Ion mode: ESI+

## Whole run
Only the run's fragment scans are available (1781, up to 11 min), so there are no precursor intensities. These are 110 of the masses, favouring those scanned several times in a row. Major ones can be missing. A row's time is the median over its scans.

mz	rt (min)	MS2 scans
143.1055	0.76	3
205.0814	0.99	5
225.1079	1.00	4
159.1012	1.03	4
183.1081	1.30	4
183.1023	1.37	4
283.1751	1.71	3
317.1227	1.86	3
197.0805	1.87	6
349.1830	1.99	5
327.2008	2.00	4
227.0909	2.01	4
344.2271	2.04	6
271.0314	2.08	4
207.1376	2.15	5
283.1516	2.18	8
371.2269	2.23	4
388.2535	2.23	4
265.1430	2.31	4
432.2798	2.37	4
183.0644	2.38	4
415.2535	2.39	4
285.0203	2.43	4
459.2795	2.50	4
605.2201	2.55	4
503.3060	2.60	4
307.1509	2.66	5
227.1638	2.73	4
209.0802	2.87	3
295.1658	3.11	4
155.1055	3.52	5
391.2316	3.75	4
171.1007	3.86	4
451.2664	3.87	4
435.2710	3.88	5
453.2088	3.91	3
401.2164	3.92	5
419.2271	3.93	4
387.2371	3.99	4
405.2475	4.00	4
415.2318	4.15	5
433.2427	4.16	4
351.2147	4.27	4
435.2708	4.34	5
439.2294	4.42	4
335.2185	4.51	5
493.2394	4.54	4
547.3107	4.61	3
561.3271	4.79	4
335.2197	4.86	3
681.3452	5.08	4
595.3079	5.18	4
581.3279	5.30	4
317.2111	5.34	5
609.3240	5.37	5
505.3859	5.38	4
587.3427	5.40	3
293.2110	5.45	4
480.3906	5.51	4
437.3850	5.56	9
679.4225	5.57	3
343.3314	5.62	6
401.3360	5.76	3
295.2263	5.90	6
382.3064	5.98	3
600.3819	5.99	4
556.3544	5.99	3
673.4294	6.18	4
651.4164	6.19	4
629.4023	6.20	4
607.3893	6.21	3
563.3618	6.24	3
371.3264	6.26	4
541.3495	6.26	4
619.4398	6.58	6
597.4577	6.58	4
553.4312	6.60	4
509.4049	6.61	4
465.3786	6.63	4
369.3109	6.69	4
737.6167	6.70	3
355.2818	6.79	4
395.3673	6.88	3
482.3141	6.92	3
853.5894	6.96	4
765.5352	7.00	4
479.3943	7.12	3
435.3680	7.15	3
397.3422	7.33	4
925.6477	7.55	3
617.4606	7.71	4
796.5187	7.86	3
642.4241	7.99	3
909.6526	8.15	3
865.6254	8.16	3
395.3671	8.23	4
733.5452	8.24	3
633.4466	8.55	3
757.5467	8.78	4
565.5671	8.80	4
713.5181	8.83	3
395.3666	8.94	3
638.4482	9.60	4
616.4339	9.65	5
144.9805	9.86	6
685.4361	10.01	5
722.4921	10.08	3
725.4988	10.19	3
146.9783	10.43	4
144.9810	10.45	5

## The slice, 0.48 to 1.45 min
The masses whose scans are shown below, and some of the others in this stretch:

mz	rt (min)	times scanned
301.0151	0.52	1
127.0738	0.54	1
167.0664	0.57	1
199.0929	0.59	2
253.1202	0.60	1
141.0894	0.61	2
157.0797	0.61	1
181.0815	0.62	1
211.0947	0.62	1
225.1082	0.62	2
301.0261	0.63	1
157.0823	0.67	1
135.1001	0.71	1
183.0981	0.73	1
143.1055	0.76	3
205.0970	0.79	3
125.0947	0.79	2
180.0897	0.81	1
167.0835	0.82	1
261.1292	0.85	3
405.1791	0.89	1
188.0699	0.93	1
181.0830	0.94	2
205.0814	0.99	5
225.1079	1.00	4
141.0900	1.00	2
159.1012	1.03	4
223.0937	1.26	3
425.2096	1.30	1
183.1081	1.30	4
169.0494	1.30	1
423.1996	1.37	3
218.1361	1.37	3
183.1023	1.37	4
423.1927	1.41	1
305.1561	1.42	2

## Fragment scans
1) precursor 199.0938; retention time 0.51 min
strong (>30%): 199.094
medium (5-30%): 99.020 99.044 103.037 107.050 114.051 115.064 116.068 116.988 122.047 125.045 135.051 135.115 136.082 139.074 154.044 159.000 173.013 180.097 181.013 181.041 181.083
Ion formula probably C8H16NaO4+. A better scan would help confirm this.

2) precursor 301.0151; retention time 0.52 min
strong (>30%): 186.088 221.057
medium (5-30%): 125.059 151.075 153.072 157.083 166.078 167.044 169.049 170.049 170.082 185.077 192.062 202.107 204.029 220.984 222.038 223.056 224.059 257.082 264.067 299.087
Precursor loses SO3 to 221.057. No formula scored well. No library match.

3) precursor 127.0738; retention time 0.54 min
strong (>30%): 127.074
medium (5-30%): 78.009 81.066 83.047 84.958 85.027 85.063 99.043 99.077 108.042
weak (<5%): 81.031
Precursor loses C2H4 to 99.043, C2H2O to 85.063, C3H6 to 85.027. No formula scored well. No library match.

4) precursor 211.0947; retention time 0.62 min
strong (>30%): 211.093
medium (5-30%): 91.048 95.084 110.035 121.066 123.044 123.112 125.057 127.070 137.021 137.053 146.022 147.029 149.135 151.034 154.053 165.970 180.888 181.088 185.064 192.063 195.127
Ion formula probably C9H16NaO4+. A better scan would help confirm this.

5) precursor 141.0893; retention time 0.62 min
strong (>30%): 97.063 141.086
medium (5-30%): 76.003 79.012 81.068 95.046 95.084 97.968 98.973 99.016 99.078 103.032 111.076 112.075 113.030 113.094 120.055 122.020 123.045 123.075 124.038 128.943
Precursor loses CH2O2 to 95.084, C2H4O2 to 81.068. No formula scored well. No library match.

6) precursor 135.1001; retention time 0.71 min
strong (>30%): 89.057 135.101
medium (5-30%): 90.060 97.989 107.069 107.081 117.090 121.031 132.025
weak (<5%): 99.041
Precursor loses H2O to 117.090, C2H6O to 89.057. Low-mass fragments fit 107.081 C3H11N2O2+. No formula scored well. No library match.

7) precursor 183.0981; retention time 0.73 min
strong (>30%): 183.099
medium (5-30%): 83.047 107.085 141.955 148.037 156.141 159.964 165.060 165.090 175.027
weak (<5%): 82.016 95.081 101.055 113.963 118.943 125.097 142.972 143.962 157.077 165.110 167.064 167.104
Likely inorganic or metal-containing ion. A better scan would help confirm this. (p = 0.78)

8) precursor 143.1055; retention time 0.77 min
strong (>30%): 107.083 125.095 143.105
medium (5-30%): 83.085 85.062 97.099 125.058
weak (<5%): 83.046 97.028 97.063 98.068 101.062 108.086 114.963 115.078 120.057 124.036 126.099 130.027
Precursor loses H2O to 125.095, 2 H2O to 107.083, CH2O2 to 97.099, C2H4O2 to 83.085. Low-mass fragments fit 83.085 C6H11+. No formula scored well. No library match.

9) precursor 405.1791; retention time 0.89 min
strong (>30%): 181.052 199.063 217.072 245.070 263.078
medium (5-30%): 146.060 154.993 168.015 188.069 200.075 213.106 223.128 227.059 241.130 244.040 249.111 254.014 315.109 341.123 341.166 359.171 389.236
Ion formula probably C24H25N2O4+. A better scan would help confirm this.

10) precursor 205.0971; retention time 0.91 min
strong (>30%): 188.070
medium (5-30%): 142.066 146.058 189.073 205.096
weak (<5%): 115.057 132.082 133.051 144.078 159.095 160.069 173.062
[M+H]+ of C11H12N2O2, probably Tryptophan, NC(Cc1c[nH]c2ccccc12)C(=O)O. (p = 0.87). Class: Indoles and derivatives. A better scan would help confirm this.
Peak formulas, by exact mass:
- m/z 205.096 C11H13N2O2+ (precursor)
- m/z 188.070 C11H10NO2+
Possible structures for C11H12N2O2 [M+H]+ (probability):
- Tryptophan, NC(Cc1c[nH]c2ccccc12)C(=O)O (0.87)
- something else (0.13)

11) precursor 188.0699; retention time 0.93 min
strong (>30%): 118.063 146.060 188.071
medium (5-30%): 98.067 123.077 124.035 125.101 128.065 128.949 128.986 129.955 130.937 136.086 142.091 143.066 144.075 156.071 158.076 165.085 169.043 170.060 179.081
Ion formula probably C11H10NO2+.

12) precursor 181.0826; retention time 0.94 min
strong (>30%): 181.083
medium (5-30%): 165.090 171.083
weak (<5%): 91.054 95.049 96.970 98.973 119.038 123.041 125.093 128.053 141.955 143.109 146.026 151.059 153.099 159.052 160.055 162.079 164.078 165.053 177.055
Ion formula probably C8H14NaO3+. A better scan would help confirm this.

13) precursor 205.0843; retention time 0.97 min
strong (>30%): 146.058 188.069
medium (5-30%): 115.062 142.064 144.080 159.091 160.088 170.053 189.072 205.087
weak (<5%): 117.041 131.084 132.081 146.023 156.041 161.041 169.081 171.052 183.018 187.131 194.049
Ion formula probably C10H14NaO3+. A better scan would help confirm this. Much of the strong signal is not assigned to this ion.

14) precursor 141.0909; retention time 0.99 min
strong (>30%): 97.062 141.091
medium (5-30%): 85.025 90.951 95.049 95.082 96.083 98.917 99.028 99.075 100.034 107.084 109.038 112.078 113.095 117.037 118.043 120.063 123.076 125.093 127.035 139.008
The ion is C8H13O2+. A better scan would help confirm this. Much of the strong signal is not assigned to this ion.

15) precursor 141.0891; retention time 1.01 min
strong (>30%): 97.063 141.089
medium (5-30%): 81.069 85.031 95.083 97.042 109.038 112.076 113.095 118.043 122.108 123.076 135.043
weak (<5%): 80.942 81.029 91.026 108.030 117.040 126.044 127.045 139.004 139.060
Precursor loses CO to 113.095. Low-mass fragments fit 112.076 C6H10NO+. No formula scored well. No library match.

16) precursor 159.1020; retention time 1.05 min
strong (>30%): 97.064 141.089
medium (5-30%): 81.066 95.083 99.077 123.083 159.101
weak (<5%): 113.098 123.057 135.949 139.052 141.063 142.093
Ion formula probably C8H15O3+. A better scan would help confirm this.

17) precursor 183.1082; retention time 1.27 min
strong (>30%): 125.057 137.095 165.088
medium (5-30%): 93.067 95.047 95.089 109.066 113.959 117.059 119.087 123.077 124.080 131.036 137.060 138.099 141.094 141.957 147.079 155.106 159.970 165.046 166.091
No formula scored well. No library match.

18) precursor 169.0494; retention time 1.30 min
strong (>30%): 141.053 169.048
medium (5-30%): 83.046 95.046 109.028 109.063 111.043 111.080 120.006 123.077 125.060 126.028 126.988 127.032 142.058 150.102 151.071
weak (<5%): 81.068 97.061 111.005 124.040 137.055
Precursor loses CO2 to 125.060, C2H4O2 to 109.028. Low-mass fragments fit 125.060 C7H9O2+, 124.040 C6H6NO2+. No formula scored well. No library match.

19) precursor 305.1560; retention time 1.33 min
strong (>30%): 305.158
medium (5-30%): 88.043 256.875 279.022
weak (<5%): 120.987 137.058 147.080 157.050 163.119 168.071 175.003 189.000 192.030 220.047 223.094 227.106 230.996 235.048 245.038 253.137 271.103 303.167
Ion formula probably C12H26NaO7+. Another ion of the same compound would help confirm this.

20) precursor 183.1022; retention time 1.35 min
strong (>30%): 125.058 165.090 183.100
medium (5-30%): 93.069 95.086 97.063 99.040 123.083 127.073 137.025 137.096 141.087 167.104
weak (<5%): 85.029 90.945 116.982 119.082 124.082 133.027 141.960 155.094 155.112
The ion is C10H15O3+. A better scan would help confirm this.

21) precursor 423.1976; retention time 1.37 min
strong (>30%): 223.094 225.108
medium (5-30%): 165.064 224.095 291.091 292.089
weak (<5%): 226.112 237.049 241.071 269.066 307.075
Ion formula probably C20H32NaO8+. A better scan would help confirm this. (p = 0.68).
Peak formulas, by exact mass:
- m/z 269.066 C12H13O7+
- m/z 223.094 C10H16NaO4+

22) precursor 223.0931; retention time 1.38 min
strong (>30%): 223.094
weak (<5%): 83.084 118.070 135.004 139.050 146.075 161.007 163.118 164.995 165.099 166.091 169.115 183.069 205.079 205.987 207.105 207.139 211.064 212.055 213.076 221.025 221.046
The ion is C10H16NaO4+. A better scan would help confirm this.

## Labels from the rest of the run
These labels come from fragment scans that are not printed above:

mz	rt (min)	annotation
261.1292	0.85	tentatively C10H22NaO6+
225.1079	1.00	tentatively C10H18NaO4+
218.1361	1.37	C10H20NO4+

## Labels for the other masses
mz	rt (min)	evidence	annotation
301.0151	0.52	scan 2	unlabelled
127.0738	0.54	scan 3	unlabelled
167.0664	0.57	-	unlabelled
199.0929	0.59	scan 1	tentatively C8H16NaO4+
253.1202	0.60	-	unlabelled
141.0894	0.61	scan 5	unlabelled
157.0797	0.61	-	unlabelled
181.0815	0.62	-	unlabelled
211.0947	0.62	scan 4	tentatively C9H16NaO4+
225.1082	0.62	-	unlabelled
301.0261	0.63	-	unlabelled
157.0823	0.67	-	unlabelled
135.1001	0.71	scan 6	unlabelled
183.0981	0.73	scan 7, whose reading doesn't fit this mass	unlabelled
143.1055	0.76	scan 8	unlabelled
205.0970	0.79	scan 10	likely Tryptophan, C11H12N2O2 [M+H]+
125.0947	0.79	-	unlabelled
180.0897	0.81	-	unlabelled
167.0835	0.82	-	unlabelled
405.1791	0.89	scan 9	tentatively C24H25N2O4+
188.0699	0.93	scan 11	tentatively C11H10NO2+
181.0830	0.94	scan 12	tentatively C8H14NaO3+
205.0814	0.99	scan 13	tentatively C10H14NaO3+ (the spectrum may be mixed)
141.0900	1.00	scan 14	probably C8H13O2+ (the spectrum may be mixed)
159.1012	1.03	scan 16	tentatively C8H15O3+
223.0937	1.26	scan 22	probably C10H16NaO4+
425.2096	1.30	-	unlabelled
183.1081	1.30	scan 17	unlabelled
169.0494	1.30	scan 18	unlabelled
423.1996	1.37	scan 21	tentatively C20H32NaO8+
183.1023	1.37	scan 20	probably C10H15O3+
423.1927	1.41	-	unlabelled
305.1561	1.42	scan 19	tentatively C12H26NaO7+